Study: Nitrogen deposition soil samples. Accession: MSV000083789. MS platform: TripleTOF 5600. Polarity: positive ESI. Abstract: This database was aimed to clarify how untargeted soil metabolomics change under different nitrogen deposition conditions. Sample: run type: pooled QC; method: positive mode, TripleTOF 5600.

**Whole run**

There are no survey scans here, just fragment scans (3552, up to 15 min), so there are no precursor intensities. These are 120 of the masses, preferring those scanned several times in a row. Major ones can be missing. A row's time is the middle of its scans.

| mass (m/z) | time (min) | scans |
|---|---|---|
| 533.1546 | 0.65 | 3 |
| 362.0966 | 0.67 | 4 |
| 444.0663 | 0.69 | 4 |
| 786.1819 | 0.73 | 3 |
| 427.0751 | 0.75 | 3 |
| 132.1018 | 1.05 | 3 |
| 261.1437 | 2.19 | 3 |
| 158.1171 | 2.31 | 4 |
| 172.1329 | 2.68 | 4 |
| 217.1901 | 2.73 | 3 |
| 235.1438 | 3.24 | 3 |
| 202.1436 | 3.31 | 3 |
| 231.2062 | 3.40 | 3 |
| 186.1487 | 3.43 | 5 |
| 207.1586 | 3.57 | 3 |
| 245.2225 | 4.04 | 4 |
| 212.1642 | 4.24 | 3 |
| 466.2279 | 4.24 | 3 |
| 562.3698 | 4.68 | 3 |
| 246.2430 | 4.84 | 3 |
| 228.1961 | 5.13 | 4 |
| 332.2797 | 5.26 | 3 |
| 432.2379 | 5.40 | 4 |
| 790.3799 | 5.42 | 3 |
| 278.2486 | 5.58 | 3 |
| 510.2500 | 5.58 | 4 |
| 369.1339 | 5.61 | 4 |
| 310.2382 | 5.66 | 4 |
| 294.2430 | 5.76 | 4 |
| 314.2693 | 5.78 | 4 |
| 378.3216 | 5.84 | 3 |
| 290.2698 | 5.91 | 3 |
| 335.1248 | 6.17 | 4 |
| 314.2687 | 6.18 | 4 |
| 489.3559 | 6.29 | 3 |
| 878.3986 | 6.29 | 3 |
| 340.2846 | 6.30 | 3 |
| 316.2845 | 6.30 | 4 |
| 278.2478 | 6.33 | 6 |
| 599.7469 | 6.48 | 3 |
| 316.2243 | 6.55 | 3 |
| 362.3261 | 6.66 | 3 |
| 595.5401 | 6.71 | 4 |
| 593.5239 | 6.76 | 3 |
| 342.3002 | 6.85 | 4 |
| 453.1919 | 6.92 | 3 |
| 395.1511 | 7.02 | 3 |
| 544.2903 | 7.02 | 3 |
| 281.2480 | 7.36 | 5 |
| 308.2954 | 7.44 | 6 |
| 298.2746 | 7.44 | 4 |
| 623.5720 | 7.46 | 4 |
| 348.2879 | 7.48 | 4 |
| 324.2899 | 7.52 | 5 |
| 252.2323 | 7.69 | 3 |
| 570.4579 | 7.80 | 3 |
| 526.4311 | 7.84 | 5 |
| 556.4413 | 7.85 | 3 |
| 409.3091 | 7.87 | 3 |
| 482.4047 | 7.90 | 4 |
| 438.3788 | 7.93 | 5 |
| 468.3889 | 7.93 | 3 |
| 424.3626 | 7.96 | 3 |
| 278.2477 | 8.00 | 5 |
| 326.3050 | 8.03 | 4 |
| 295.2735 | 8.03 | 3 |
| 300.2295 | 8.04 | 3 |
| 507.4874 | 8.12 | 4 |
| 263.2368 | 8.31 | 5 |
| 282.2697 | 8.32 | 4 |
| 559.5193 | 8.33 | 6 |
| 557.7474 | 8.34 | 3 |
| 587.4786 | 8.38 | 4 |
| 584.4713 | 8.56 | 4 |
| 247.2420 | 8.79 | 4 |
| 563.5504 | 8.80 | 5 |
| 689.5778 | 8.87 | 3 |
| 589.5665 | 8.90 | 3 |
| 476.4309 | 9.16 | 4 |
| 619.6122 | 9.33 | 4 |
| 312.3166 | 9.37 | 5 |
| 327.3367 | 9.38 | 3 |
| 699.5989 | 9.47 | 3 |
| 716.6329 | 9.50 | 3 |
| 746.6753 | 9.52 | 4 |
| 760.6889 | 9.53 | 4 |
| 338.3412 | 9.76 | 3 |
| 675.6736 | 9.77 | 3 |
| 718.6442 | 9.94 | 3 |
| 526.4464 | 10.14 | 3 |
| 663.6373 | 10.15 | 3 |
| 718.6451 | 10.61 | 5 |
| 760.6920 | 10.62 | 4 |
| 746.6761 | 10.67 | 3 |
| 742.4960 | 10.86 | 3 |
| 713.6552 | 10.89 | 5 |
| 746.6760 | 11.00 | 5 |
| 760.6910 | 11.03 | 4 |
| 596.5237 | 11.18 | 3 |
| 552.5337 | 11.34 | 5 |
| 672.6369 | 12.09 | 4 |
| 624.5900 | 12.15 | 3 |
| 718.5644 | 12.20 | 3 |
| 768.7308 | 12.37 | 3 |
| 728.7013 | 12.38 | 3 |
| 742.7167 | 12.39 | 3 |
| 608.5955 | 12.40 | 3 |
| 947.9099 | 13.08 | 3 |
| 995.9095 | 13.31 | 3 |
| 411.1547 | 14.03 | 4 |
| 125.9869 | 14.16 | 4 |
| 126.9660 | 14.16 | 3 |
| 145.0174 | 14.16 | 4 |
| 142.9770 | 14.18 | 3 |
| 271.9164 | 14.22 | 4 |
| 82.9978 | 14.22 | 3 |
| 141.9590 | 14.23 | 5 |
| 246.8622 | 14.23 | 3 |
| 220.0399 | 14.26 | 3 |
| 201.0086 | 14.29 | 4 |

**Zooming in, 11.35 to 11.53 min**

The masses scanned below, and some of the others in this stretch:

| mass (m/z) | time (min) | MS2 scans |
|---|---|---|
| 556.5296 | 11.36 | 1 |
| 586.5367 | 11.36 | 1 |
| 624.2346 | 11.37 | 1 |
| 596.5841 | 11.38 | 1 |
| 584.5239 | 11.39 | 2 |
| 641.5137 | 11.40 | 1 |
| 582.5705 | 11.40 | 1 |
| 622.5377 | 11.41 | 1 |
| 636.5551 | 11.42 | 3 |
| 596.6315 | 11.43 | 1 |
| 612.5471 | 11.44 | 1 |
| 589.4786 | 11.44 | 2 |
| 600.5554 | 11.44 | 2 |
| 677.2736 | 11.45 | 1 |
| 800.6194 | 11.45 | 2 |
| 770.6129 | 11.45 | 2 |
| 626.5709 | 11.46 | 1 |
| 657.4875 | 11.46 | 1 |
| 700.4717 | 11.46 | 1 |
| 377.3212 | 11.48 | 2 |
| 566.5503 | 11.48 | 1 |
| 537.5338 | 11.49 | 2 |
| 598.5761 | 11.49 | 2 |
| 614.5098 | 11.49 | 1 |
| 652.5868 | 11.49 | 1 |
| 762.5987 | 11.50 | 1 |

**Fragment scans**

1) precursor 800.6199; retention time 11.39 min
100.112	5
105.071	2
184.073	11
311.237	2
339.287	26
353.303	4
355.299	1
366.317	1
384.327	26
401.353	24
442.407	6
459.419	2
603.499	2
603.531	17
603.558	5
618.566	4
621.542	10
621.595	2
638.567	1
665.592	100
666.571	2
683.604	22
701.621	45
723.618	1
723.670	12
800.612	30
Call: Formula only (level 4): ion C45H86NO10+; adduct uncertain.
Annotated peaks: 100.112 = C6H14N+; 339.287 = C21H39O3+; 384.327 = C26H42NO+; 603.531 = C39H71O4+; 603.558 = C36H75O6+; 621.542 = C39H73O5+

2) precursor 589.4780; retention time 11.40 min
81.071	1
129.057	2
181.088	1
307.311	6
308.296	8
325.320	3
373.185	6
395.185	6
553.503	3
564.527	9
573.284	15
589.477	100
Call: Ion formula C35H66NaO5+; adduct and structure open. Another ion of the same compound would help confirm this.

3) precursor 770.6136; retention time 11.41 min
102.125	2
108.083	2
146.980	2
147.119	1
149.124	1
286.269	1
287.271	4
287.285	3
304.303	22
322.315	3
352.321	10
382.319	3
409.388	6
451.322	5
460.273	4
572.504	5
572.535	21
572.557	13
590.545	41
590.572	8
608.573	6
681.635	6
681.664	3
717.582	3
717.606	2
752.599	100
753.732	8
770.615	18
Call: C44H84NO9+; most likely C44H83NO9 as [M+H]+. No structure assigned. Likely class: Sphingolipids.
Annotated peaks: 287.271 = C21H35+; 352.321 = C22H42NO2+; 572.557 = C35H74NO4+; 590.572 = C42H72N+; 608.573 = C42H74NO+; 752.599 = C44H82NO8+ (H2O lost); 770.615 = precursor

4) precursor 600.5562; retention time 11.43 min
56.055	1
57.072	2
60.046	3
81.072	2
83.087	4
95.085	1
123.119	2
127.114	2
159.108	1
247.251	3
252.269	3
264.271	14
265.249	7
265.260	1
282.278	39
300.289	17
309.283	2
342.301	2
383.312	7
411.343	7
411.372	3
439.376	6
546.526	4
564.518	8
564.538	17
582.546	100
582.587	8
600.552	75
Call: C36H74NO5+; most likely C36H73NO5 as [M+H]+. No structure assigned. Likely class: Sphingolipids.
Annotated peaks: 264.271 = C18H34N+; 282.278 = C18H36NO+; 300.289 = C18H38NO2+; 564.538 = C36H70NO3+ (2 H2O lost); 582.546 = C36H72NO4+ (H2O lost); 600.552 = precursor

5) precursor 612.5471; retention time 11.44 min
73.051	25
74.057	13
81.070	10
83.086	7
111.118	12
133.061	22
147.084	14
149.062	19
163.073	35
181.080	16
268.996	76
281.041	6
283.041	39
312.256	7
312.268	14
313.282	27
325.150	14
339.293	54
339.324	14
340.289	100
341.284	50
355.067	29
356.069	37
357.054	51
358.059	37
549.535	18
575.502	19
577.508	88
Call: Best ion formula, uncertain: C37H72NO5+. What was isolated is the M+2 isotope of that ion.

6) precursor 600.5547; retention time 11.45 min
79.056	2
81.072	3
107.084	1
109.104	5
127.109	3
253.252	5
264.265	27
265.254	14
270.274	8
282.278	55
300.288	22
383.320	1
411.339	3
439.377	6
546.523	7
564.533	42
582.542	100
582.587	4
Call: C36H74NO5+; most likely C36H73NO5 as [M+H]+. No structure assigned.
Annotated peaks: 253.252 = C17H33O+; 265.254 = C18H33O+; 282.278 = C18H36NO+; 300.288 = C18H38NO2+; 546.523 = C36H68NO2+ (3 H2O lost); 564.533 = C36H70NO3+ (2 H2O lost); 582.542 = C36H72NO4+ (H2O lost)

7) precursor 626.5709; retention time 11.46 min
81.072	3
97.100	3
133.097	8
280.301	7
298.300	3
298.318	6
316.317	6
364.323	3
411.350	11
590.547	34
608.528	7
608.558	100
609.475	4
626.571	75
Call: Likely the lipid Cer 38:1;O4 (C38H75NO5, [M+H]+).
Annotated peaks: 280.301 = C19H38N+; 411.350 = C25H47O4+; 590.547 = C38H72NO3+ (2 H2O lost); 608.558 = C38H74NO4+ (H2O lost); 626.571 = precursor

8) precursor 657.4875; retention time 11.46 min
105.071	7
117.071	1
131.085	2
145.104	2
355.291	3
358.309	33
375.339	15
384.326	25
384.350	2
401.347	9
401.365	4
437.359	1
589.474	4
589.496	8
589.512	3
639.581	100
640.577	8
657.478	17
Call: Ion formula C39H70KO5+; adduct and structure open. Another ion of the same compound would help confirm this.

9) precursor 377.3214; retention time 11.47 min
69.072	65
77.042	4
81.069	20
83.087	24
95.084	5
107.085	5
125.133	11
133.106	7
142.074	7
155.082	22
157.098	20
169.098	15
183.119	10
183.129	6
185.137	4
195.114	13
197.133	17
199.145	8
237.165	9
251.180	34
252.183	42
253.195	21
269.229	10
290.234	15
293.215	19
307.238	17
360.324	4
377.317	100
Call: Ion formula C28H41+; adduct and structure open.

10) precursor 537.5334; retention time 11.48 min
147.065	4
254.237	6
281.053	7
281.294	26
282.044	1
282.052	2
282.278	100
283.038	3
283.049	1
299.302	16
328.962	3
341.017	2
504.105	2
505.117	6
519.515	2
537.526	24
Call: [M+H]+ of C34H68N2O2; a weak lead is N-[2-(hexadecanoylamino)ethyl]hexadecanamide, CCCCCCCCCCCCCCCC(=O)NCCNC(=O)CCCCCCCCCCCCCCC or something close to it. A better scan would help confirm this.
Annotated peaks: 281.294 = C18H37N2+; 282.278 = C18H36NO+

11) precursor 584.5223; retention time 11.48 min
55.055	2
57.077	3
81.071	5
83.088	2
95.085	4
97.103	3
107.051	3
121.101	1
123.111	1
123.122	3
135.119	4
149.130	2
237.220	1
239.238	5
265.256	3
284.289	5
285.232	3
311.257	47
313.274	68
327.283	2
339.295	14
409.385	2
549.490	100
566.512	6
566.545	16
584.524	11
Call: The fragments point to diacylglycerol: DG 16:0_16:1, C35H66O5, [M+NH4]+.
Annotated peaks: 81.071 = C6H9+; 239.238 = C16H31O+; 311.257 = C19H35O3+; 313.274 = C19H37O3+; 549.490 = C35H65O4+ (H2O + NH3 lost); 566.512 = C35H68NO4+ (H2O lost); 584.524 = precursor

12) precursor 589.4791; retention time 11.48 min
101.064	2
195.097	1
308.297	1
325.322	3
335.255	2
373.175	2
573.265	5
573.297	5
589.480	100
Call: Elutes with scan 11, and together they fit one molecule, C35H66O5, as [M+NH4]+ there and [M+Na]+ here. That would make the ion C35H66NaO5+.

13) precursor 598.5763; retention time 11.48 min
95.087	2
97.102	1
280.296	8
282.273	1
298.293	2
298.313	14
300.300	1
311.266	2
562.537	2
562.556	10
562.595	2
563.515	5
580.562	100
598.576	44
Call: Ion formula C37H76NO4+; adduct and structure open. Likely class: Sphingolipids.
Annotated peaks: 298.313 = C19H40NO+; 562.556 = C37H72NO2+ (2 H2O lost); 580.562 = C37H74NO3+ (H2O lost); 598.576 = precursor

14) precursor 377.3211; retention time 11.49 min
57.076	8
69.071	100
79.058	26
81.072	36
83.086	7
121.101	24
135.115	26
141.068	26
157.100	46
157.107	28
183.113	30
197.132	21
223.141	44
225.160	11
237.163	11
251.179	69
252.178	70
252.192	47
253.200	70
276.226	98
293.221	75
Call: Small ions: 121.101 C9H13+, 83.086 C6H11+, 69.071 C5H9+.

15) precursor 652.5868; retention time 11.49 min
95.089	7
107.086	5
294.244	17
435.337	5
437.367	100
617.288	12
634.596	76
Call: C40H78NO5+; most likely C40H74O5 as [M+NH4]+. No structure assigned.
Ranked candidates for C40H74O5 [M+NH4]+: CCCCCCCCC=CCCCCCCCC(=O)OCC(COC)OC(=O)CCCCCCCC=CCCCCCCCC 19%; bis[(Z)-octadec-9-enyl] 2-hydroxybutanedioate, CCCCCCCCC=CCCCCCCCCOC(=O)CC(O)C(=O)OCCCCCCCCC=CCCCCCCCC 3%; other 78%
Annotated peaks: 107.086 = C8H11+; 294.244 = C18H32NO2+; 437.367 = C27H49O4+

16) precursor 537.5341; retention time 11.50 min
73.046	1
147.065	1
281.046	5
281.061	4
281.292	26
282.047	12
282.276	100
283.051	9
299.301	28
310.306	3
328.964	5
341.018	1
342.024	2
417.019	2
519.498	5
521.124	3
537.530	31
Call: Ion formula C34H69N2O2+; adduct and structure open. A better scan would help confirm this. Some main peaks are unassigned, so the spectrum may be mixed.

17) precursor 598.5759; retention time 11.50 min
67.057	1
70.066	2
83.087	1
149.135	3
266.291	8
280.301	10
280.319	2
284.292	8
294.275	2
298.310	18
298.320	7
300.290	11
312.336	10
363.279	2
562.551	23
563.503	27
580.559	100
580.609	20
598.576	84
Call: Ion formula C37H76NO4+; adduct and structure open.

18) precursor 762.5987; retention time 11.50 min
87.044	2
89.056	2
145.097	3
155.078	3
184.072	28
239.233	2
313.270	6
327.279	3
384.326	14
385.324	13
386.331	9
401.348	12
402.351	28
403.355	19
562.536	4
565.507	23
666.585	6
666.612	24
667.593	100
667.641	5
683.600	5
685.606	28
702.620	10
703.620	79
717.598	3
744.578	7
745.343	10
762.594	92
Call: C42H85NO8P+; most likely C42H84NO8P as [M+H]+. No structure assigned.

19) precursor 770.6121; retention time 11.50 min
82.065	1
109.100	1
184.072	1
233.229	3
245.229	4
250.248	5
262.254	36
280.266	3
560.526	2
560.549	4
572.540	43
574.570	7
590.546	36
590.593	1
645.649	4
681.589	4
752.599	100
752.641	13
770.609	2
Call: C44H84NO9+; most likely C44H83NO9 as [M+H]+. No structure assigned. Likely class: Sphingolipids.
Annotated peaks: 262.254 = C18H32N+; 572.540 = C38H70NO2+; 590.546 = C38H72NO3+; 752.599 = C44H82NO8+ (H2O lost); 770.609 = precursor

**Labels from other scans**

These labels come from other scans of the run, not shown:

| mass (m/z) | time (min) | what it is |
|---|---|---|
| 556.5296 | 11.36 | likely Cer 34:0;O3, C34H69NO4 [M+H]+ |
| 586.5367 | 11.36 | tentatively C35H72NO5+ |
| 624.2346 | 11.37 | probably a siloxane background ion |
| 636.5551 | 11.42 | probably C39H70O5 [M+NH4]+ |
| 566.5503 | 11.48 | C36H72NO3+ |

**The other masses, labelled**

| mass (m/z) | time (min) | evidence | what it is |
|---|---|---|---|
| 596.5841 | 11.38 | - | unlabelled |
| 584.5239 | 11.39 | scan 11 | DG 16:0_16:1, C35H66O5 [M+NH4]+ |
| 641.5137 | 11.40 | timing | probably [M+Na]+ of the molecule that gives 636.5551 (C39H70O5) |
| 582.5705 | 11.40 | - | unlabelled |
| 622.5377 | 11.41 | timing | probably [M+Na]+ of the molecule that gives 600.5554 (C36H73NO5) |
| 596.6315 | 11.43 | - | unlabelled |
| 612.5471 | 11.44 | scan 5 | perhaps an isotope peak of C37H72NO5+ |
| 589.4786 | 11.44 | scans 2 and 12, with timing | probably [M+Na]+ of the molecule that gives 584.5239 (DG 16:0_16:1) |
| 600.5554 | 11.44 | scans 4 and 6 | probably C36H73NO5 [M+H]+ |
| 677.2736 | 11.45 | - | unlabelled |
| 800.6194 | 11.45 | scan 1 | C45H86NO10+ |
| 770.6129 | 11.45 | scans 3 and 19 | probably C44H83NO9 [M+H]+ |
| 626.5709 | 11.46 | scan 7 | likely Cer 38:1;O4, C38H75NO5 [M+H]+ |
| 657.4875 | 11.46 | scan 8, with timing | probably [M+K]+ of the molecule that gives 636.5551 (C39H70O5) |
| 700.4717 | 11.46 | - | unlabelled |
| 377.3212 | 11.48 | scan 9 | probably C28H41+ |
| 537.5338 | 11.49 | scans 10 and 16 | tentatively N-[2-(hexadecanoylamino)ethyl]hexadecanamide or an isomer, C34H68N2O2 [M+H]+, usually a lab contaminant |
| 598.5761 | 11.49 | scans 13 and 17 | C37H76NO4+ |
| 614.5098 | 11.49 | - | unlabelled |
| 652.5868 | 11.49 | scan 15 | probably C40H74O5 [M+NH4]+ |
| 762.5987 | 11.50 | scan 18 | probably C42H84NO8P [M+H]+ |

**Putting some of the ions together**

- At 11.39 min, 2 masses probably come from one molecule, DG 16:0_16:1 (C35H66O5): 584.5239 [M+NH4]+ and 589.4786 [M+Na]+.
- At 11.42 min, 3 masses probably come from one molecule, C39H70O5: 636.5551 [M+NH4]+, 641.5137 [M+Na]+ and 657.4875 [M+K]+.
- At 11.44 min, 2 masses probably come from one molecule, C36H73NO5: 600.5554 [M+H]+ and 622.5377 [M+Na]+.